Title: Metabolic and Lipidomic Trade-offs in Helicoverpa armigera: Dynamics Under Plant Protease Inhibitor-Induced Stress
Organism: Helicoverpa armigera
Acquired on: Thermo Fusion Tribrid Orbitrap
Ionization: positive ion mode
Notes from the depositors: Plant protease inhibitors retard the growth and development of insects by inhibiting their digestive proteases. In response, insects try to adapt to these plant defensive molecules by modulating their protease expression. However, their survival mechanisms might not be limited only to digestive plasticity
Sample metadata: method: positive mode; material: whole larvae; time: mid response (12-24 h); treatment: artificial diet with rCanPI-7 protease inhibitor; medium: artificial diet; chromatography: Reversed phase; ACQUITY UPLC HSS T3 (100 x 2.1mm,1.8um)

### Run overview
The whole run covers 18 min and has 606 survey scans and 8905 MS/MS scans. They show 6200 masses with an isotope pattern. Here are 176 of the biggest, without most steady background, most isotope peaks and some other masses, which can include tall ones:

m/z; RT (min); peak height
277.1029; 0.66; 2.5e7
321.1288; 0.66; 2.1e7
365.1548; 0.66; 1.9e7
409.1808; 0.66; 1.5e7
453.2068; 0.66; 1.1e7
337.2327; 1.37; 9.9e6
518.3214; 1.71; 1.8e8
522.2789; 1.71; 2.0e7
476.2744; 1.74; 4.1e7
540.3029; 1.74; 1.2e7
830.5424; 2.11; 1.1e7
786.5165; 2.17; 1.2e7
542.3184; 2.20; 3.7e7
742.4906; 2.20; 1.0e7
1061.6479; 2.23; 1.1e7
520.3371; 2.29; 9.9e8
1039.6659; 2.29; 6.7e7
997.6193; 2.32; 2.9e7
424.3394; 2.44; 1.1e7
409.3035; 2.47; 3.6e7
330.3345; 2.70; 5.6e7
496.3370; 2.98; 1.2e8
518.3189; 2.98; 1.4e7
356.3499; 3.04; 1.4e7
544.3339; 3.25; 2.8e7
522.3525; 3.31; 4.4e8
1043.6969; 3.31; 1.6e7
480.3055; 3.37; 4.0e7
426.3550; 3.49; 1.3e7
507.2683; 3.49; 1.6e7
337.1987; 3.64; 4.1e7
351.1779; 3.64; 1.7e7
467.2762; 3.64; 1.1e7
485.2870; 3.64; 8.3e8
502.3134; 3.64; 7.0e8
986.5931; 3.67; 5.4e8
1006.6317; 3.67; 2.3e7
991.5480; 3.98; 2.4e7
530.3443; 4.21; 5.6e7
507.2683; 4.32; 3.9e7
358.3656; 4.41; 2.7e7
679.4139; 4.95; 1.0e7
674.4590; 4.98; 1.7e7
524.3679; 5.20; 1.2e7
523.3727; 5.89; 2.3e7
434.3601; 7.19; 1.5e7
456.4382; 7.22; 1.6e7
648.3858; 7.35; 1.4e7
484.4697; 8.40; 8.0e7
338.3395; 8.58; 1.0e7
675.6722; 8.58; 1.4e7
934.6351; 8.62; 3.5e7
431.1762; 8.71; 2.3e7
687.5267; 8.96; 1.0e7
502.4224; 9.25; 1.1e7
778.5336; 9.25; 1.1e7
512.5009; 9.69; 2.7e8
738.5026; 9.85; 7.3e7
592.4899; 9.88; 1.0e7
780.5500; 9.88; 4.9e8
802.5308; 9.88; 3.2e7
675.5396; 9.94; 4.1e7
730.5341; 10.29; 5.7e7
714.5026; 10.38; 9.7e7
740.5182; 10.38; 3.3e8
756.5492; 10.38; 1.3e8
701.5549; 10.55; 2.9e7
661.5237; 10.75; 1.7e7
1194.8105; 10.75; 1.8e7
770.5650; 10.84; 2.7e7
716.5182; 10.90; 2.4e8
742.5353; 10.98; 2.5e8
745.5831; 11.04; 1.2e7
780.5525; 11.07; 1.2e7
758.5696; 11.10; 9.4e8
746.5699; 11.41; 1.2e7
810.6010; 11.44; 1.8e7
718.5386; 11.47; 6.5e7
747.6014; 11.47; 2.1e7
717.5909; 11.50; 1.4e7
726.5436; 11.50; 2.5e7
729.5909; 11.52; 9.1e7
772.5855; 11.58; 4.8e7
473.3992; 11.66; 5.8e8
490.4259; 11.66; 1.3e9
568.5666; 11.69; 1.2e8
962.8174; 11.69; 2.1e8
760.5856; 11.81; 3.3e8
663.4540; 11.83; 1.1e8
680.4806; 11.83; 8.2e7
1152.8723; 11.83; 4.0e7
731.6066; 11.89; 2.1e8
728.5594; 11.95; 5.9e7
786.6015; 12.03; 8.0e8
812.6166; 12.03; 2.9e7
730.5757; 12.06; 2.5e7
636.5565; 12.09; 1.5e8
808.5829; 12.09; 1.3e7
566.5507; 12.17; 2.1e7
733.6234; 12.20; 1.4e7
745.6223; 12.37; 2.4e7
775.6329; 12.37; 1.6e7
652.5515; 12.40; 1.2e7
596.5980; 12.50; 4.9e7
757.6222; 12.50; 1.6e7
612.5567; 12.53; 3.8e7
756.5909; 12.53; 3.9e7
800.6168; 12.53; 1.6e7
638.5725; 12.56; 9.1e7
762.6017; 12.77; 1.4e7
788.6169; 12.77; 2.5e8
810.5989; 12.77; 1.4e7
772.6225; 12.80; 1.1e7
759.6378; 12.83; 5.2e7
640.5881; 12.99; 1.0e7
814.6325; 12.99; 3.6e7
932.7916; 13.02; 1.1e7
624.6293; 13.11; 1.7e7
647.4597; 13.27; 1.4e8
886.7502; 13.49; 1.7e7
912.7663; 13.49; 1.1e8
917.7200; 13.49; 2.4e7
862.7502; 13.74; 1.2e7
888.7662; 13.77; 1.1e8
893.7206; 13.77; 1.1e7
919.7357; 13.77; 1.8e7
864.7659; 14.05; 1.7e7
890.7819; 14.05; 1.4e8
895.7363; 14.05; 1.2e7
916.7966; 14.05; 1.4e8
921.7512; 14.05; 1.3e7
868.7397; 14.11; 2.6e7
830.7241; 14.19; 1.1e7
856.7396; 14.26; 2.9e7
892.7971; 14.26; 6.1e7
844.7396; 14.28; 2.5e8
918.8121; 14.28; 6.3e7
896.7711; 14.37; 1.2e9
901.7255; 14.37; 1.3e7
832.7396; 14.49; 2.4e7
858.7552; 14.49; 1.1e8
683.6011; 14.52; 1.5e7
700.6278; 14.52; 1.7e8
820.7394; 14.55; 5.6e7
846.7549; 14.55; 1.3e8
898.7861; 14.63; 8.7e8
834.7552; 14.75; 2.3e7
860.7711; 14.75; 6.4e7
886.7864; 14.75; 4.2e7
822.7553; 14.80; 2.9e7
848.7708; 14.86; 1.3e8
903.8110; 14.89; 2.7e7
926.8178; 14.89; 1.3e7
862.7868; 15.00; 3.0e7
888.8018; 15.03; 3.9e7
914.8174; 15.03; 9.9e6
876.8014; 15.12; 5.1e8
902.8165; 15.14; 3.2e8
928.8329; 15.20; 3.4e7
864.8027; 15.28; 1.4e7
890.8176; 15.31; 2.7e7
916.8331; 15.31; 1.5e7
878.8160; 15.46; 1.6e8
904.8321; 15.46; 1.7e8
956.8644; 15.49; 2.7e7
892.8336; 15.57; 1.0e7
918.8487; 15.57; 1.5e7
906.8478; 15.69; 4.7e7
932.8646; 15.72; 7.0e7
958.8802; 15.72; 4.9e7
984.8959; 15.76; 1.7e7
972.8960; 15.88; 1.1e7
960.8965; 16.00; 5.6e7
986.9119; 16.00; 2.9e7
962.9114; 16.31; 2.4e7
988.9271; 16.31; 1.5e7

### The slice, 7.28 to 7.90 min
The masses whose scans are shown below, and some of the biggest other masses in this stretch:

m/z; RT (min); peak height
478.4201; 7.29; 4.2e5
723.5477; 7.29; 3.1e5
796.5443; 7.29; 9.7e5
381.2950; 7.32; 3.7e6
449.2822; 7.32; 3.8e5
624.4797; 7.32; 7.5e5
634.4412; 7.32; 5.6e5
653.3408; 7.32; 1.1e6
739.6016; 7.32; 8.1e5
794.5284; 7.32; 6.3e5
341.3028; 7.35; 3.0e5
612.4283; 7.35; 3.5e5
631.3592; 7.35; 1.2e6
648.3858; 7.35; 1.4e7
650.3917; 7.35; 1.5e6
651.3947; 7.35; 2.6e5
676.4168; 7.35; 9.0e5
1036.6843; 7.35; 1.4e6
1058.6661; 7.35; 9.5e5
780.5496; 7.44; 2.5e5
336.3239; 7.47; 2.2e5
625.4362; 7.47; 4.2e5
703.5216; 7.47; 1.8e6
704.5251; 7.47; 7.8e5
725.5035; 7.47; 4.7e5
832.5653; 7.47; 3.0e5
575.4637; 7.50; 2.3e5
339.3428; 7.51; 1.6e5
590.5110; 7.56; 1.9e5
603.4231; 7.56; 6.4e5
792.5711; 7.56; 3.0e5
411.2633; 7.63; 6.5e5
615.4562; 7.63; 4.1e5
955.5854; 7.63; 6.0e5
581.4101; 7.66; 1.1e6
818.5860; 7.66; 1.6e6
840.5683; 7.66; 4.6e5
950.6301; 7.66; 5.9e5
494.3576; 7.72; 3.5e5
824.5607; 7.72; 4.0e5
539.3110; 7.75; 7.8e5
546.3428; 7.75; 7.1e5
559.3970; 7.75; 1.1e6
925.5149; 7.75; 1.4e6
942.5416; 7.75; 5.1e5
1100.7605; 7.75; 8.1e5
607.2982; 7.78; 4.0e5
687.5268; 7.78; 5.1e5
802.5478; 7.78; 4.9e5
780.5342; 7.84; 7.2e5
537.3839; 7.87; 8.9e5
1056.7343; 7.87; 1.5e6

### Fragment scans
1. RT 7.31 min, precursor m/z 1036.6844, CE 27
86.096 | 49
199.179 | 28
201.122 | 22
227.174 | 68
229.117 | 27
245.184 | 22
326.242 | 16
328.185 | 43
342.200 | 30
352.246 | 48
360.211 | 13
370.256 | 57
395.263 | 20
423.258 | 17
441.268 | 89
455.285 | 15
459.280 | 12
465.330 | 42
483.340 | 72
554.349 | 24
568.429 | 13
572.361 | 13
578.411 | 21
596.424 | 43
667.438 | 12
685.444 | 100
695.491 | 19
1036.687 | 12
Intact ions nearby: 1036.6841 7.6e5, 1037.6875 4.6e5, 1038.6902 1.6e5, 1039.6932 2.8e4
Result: Likely formula C53H93N7O13 ([M+H]+, ion C53H94N7O13+).
Structure candidates for C53H93N7O13 [M+H]+, most likely first:
0.11 Surfactin C, CC(C)CCCCCCCCCC1CC(O)=NC(CCC(=O)O)C(O)=NC(CC(C)C)C(O)=NC(CC(C)C)C(O)=NC(C(C)C)C(O)=NC(CC(=O)O)C(O)=NC(CC(C)C)C(O)=NC(CC(C)C)C(=O)O1
0.11 CCCCCCCCCCCCC1CC(=O)NC(CCC(=O)O)C(=O)NC(CC(C)C)C(=O)NC(CC(C)C)C(=O)NC(C(C)C)C(=O)NC(CC(=O)O)C(=O)NC(CC(C)C)C(=O)NC(CC(C)C)C(=O)O1
0.06 CCC(C)CCCCCCCCC1CC(O)=NC(CCC(=O)O)C(O)=NC(CC(C)C)C(O)=NC(CC(C)C)C(O)=NC(C(C)C)C(O)=NC(CC(=O)O)C(O)=NC(CC(C)C)C(O)=NC(CC(C)C)C(=O)O1
0.04 CC(C)CCCCCCCCCCC1OC(=O)C(CC(C)C)NC(=O)C(CC(C)C)NC(=O)C(CC(=O)O)NC(=O)C(C(C)C)NC(=O)C(CC(C)C)NC(=O)C(CC(C)C)NC(=O)C(CCC(=O)O)NC1=O
0.68 something else
Fragment ions:
1036.687 C53H94N7O13+ (precursor)
326.242 C17H32N3O3+
245.184 C12H25N2O3+
227.174 C12H23N2O2+
201.122 C9H17N2O3+
199.179 C11H23N2O+
86.096 C5H12N+

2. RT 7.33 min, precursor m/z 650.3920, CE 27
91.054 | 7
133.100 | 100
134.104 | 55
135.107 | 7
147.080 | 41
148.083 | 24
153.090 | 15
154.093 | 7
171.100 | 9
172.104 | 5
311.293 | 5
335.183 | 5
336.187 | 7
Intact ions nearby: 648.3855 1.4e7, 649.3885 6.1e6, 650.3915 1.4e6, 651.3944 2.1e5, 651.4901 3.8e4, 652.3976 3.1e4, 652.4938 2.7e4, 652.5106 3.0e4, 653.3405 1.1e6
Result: By mass alone: 133.100 C10H13+, 91.054 C7H7+. Formula: undetermined. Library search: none.

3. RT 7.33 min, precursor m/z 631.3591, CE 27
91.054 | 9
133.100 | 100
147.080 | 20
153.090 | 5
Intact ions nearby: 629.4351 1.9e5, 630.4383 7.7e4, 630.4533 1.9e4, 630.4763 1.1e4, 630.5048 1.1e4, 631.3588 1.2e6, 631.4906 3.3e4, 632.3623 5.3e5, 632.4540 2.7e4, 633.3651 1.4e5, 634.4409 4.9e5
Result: By mass alone: 133.100 C10H13+, 91.054 C7H7+. Formula: undetermined. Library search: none.

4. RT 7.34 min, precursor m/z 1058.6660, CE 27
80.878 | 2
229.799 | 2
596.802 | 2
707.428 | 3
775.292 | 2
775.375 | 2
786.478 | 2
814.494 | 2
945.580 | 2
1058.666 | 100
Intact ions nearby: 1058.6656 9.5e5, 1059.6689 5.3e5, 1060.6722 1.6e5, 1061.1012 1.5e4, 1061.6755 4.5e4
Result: Appears at about the same time as scan 1, and together they fit one molecule, C53H93N7O13, as [M+H]+ there and [M+Na]+ here. So this ion is probably C53H93N7NaO13+.

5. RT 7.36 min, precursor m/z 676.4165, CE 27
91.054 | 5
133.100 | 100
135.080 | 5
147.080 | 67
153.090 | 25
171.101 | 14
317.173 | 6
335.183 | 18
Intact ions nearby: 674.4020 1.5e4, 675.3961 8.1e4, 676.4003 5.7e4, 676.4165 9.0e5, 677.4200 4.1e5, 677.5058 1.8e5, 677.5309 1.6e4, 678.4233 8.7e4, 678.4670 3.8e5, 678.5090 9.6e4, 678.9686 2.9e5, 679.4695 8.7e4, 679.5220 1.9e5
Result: By mass alone: 133.100 C10H13+. Formula candidates: C34H63NO10P+ 0.19. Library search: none.

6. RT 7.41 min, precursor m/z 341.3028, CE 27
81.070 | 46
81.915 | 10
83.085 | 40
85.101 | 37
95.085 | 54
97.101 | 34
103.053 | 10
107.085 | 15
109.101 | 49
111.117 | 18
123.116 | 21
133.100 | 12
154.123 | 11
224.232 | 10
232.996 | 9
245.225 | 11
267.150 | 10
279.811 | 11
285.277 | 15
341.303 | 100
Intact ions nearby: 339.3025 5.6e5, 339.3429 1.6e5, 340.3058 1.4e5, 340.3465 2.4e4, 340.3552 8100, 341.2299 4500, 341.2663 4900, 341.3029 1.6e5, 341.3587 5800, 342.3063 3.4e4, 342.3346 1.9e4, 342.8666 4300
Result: Tentatively the lipid MG 18:0 (C21H42O4, [M+H-H2O]+).
Fragment ions:
341.303 C21H41O3+ (precursor)
285.277 C18H37O2+ (C3H4O lost)
245.225 C18H29+
133.100 C10H13+
123.116 C9H15+
111.117 C8H15+
109.101 C8H13+
107.085 C8H11+
103.053 C8H7+
97.101 C7H13+
95.085 C7H11+
85.101 C6H13+
83.085 C6H11+
81.070 C6H9+

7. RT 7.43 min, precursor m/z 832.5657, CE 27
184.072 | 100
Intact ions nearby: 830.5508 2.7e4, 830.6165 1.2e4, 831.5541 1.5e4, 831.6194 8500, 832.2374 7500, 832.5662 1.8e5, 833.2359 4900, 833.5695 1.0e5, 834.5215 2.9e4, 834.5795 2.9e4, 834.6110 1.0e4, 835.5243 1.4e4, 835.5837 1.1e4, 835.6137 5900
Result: Tentative composition C44H83NO11P+.
Fragment ions:
184.072 C5H15NO4P+

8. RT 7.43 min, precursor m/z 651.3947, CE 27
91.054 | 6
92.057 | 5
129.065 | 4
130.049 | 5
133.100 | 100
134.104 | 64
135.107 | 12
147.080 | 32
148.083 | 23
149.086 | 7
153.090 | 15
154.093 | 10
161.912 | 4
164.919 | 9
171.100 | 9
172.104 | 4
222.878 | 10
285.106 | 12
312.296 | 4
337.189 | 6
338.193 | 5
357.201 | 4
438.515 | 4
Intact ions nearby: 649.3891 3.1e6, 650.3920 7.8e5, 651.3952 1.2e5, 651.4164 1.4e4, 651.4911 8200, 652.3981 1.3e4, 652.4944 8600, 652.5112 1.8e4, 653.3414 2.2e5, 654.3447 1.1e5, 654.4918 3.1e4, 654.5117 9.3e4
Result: By mass alone: 133.100 C10H13+, 91.054 C7H7+. Formula: undetermined. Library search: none.

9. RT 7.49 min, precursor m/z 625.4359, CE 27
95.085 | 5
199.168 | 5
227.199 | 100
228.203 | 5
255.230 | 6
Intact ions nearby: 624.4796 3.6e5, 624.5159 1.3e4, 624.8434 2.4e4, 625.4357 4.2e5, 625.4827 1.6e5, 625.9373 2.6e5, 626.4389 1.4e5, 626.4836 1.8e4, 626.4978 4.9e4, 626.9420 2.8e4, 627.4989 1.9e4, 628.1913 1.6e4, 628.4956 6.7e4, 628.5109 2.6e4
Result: By mass alone: 95.085 C7H11+. Formula candidates: C41H57N2O3+ 0.09. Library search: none. The spectrum may be mixed.

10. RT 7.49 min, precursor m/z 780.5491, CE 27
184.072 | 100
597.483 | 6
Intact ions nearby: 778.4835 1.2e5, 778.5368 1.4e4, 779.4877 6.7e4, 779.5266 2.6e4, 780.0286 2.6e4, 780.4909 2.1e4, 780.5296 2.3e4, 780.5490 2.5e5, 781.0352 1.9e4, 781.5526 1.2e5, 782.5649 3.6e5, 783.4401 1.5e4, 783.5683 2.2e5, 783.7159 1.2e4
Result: Likely formula C44H78NO8P ([M+H]+, ion C44H79NO8P+). Likely class: Glycerophospholipids. This scan alone may not settle the call.
Fragment ions:
184.072 C5H15NO4P+

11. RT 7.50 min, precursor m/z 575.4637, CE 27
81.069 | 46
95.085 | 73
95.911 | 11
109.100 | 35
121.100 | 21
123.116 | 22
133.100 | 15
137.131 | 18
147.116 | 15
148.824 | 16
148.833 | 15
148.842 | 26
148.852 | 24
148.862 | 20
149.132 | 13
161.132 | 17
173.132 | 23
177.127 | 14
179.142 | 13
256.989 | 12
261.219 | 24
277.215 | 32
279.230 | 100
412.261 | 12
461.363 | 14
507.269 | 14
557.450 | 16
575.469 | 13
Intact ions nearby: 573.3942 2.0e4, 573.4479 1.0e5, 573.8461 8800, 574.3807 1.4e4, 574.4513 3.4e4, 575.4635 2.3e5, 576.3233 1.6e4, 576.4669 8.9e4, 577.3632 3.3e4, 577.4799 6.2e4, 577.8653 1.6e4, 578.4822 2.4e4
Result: Tentative composition C36H63O5+.
Fragment ions:
575.469 C36H63O5+ (precursor)
557.450 C36H61O4+ (H2O lost)
461.363 C29H49O4+
279.230 C18H31O2+
277.215 C18H29O2+
261.219 C18H29O+
179.142 C12H19O+
177.127 C12H17O+
173.132 C13H17+
161.132 C12H17+
149.132 C11H17+
147.116 C11H15+
137.131 C10H17+
133.100 C10H13+
123.116 C9H15+
121.100 C9H13+
109.100 C8H13+
95.085 C7H11+
81.069 C6H9+

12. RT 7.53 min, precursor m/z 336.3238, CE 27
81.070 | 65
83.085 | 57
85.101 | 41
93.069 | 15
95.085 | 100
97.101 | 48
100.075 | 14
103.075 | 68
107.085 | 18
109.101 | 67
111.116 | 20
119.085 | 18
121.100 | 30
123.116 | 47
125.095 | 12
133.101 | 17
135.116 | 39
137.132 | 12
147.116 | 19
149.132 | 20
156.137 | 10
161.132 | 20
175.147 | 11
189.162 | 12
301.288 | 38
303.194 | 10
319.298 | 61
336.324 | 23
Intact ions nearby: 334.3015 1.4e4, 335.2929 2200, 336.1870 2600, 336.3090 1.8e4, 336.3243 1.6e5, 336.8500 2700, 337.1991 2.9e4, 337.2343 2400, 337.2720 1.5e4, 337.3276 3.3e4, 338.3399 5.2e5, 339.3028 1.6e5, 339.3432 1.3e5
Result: Tentative composition C22H42NO+.
Fragment ions:
336.324 C22H42NO+ (precursor)
319.298 C22H39O+ (NH3 lost)
301.288 C22H37+ (H2O + NH3 lost)
175.147 C13H19+
161.132 C12H17+
156.137 C9H18NO+
149.132 C11H17+
147.116 C11H15+
137.132 C10H17+
135.116 C10H15+
133.101 C10H13+
125.095 C8H13O+
123.116 C9H15+
121.100 C9H13+
119.085 C9H11+
111.116 C8H15+
109.101 C8H13+
107.085 C8H11+
100.075 C5H10NO+
97.101 C7H13+
95.085 C7H11+
93.069 C7H9+
85.101 C6H13+
83.085 C6H11+
81.070 C6H9+

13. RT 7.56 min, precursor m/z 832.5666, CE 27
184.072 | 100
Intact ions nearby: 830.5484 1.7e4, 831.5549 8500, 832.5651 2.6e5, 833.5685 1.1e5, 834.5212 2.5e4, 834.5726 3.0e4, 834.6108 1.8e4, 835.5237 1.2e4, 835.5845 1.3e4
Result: Tentative composition C44H83NO11P+.
Fragment ions:
184.072 C5H15NO4P+

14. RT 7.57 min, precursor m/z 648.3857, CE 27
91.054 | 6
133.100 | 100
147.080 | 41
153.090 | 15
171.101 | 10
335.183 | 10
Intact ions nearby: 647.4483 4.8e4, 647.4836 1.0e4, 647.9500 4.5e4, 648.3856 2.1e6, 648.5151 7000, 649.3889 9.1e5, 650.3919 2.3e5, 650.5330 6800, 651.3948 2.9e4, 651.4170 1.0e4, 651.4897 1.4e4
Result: Tentative composition C39H54NO7+.
Fragment ions:
335.183 C19H27O5+
171.101 C9H15O3+
153.090 C9H13O2+
147.080 C10H11O+
133.100 C10H13+
91.054 C7H7+

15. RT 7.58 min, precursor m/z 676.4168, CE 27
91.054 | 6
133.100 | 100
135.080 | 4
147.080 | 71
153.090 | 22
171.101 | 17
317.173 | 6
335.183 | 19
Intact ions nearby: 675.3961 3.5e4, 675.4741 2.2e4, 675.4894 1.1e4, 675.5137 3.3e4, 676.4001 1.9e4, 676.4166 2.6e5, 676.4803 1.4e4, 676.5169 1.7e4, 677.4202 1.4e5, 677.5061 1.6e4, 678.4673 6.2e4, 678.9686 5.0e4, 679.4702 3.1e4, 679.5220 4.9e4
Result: By mass alone: 133.100 C10H13+, 91.054 C7H7+. Formula: undetermined. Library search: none.

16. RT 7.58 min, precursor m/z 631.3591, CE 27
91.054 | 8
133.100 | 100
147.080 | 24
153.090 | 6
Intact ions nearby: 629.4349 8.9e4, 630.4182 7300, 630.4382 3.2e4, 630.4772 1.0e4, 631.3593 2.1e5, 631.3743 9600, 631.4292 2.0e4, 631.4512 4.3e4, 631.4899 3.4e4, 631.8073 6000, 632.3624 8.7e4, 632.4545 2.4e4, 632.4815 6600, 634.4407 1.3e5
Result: Appears at about the same time as scan 14, and the two masses fit one molecule, C39H50O7, as [M+NH4]+ there and [M+H]+ here. From this scan alone: By mass alone: 133.100 C10H13+, 91.054 C7H7+. Formula: undetermined. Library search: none.

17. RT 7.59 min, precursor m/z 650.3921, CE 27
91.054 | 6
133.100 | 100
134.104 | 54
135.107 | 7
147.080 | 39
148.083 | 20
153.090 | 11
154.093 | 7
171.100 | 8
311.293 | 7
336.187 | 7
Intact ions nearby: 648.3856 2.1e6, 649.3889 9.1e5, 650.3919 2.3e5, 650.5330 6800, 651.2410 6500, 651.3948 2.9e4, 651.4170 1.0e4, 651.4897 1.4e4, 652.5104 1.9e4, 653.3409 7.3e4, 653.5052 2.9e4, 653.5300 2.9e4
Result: By mass alone: 133.100 C10H13+, 91.054 C7H7+. Formula: undetermined. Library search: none.

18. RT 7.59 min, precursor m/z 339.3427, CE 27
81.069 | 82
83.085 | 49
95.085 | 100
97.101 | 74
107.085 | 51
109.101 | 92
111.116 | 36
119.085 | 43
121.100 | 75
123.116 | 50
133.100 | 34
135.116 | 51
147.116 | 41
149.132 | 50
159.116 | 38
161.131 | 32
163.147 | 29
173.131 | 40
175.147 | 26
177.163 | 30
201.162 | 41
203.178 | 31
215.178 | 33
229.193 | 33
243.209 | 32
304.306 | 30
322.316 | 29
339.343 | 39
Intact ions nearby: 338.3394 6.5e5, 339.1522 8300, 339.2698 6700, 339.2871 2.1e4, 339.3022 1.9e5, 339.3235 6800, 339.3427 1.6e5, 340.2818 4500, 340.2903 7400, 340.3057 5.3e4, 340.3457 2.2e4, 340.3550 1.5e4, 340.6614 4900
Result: Tentatively the lipid FA 22:1 amide (C22H43NO, [M+H]+). The selected precursor is its M+1 isotope peak. The spectrum may be mixed.

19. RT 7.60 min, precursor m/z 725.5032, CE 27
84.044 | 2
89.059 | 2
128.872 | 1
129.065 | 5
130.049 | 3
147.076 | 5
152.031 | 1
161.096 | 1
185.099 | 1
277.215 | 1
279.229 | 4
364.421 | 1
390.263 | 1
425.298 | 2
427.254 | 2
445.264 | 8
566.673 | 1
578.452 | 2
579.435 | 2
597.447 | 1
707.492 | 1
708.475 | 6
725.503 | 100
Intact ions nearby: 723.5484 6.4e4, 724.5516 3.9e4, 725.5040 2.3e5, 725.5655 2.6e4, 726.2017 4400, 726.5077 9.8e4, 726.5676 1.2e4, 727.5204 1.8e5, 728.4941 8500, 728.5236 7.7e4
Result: Likely formula C41H70N2O7 ([M+Na]+, ion C41H70N2NaO7+). This scan alone may not settle the call.
Fragment ions:
725.503 C41H70N2NaO7+ (precursor)
708.475 C41H67NNaO7+ (NH3 lost)
707.492 C41H68N2NaO6+ (H2O lost)
390.263 C23H36NO4+
161.096 C11H13O+
152.031 C5H7NNaO3+
147.076 C5H11N2O3+
130.049 C5H8NO3+
129.065 C5H9N2O2+
84.044 C4H6NO+

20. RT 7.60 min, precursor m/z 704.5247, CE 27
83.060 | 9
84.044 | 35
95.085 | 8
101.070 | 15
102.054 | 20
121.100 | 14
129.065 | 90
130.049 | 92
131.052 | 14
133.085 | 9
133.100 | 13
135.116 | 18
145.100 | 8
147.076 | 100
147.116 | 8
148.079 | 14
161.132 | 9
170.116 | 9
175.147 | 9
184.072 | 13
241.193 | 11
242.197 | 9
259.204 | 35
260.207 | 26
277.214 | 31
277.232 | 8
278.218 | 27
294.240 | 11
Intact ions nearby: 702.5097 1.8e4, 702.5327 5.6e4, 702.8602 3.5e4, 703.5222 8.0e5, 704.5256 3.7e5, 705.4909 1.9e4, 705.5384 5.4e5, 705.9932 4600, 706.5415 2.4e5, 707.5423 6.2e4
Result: By mass alone: 161.132 C12H17+, 147.116 C11H15+, 135.116 C10H15+, 130.049 C5H8NO3+, 102.054 C4H8NO2+, 101.070 C4H9N2O+, 84.044 C4H6NO+. Formula: undetermined. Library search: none.

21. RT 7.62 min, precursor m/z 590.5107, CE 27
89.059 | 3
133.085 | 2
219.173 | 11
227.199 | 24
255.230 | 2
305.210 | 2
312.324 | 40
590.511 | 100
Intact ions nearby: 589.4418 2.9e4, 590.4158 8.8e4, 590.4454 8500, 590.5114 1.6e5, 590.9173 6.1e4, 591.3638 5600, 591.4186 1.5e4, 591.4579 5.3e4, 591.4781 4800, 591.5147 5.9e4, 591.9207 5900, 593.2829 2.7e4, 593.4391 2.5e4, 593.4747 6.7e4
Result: By mass alone: 89.059 C4H9O2+. Formula candidates: C37H68NO4+ 0.31. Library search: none. The spectrum may be mixed.

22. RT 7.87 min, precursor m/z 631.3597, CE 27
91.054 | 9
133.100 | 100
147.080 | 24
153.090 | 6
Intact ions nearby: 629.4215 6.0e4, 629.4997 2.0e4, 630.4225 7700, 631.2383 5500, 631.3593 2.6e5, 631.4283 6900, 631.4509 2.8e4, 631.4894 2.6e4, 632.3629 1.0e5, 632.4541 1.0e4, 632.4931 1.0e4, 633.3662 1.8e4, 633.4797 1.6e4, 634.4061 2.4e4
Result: This mass peaks at the same time as that of scan 14, and together they fit one molecule, C39H50O7, as [M+NH4]+ there and [M+H]+ here. Without that clue: By mass alone: 133.100 C10H13+, 91.054 C7H7+. Formula candidates: C39H51O7+ 0.09. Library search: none.

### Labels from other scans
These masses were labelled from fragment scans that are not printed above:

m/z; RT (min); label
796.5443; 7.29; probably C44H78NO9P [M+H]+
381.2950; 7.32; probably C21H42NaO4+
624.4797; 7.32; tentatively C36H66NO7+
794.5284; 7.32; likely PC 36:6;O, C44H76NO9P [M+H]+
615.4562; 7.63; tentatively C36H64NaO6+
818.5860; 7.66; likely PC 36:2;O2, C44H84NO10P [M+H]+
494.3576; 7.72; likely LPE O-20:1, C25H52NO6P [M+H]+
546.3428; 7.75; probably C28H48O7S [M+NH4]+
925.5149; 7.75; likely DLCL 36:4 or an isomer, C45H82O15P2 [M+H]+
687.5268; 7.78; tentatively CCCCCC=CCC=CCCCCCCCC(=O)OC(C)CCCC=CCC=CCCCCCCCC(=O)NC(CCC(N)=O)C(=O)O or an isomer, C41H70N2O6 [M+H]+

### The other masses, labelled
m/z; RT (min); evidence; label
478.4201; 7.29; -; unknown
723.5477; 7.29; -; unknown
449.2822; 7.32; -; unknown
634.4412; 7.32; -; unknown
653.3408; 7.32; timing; probably [M+Na]+ of the molecule that gives 648.3858 (tentatively C39H50O7)
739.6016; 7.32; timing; probably [2M+Na]+ of the molecule that gives 341.3028 (tentatively MG 18:0)
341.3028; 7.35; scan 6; tentatively MG 18:0, C21H42O4 [M+H-H2O]+
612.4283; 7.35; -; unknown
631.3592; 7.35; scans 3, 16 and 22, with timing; probably [M+H]+ of the molecule that gives 648.3858 (tentatively C39H50O7)
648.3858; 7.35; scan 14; tentatively C39H54NO7+, which with 631.3592 and 653.3408 fits [M+NH4]+ of C39H50O7
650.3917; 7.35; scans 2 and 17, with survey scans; probably an isotope peak of 648.3858
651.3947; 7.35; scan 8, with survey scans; probably an isotope peak of 648.3858
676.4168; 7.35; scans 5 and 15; unknown
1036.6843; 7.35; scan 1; probably C53H93N7O13 [M+H]+
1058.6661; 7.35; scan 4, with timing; probably [M+Na]+ of the molecule that gives 1036.6843 (C53H93N7O13)
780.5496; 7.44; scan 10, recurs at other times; probably C44H78NO8P [M+H]+ (perhaps background, or a peak's tail)
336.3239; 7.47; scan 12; tentatively C22H42NO+
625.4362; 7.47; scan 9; unknown
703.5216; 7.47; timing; probably [M+H]+ of the molecule that gives 725.5035 (C41H70N2O7)
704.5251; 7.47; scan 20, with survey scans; probably an isotope peak of 703.5216
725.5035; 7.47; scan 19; probably C41H70N2O7 [M+Na]+
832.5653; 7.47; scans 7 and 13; tentatively C44H83NO11P+
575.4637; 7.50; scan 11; tentatively C36H63O5+
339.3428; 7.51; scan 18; perhaps an isotope peak of C22H44NO+
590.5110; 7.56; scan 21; unknown
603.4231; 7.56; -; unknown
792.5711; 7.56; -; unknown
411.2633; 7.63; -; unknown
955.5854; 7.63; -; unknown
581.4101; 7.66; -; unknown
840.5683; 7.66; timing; probably [M+Na]+ of the molecule that gives 818.5860 (likely PC 36:2;O2)
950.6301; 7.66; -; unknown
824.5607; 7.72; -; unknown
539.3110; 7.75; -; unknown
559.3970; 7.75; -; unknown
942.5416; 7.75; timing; probably [M+NH4]+ of the molecule that gives 925.5149 (likely DLCL 36:4 or an isomer)
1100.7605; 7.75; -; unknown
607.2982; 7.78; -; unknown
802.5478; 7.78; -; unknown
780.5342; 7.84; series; likely a PEG-type polymer or detergent, in a series with steps of C2H4O
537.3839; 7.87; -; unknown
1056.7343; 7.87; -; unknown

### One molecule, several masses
- At 7.35 min, 2 masses probably come from one molecule, tentatively MG 18:0 (C21H42O4): 341.3028 [M+H-H2O]+ and 739.6016 [2M+Na]+.
- At 7.35 min, 2 masses probably come from one molecule, C53H93N7O13: 1036.6843 [M+H]+ and 1058.6661 [M+Na]+.
- At 7.35 min, 3 masses probably come from one molecule, C39H50O7: 648.3858 [M+NH4]+, 631.3592 [M+H]+ and 653.3408 [M+Na]+.
- At 7.47 min, 2 masses probably come from one molecule, C41H70N2O7: 725.5035 [M+Na]+ and 703.5216 [M+H]+.
- At 7.66 min, 2 masses probably come from one molecule, likely PC 36:2;O2 (C44H84NO10P): 818.5860 [M+H]+ and 840.5683 [M+Na]+.
- At 7.75 min, 2 masses probably come from one molecule, likely DLCL 36:4 or an isomer (C45H82O15P2): 925.5149 [M+H]+ and 942.5416 [M+NH4]+.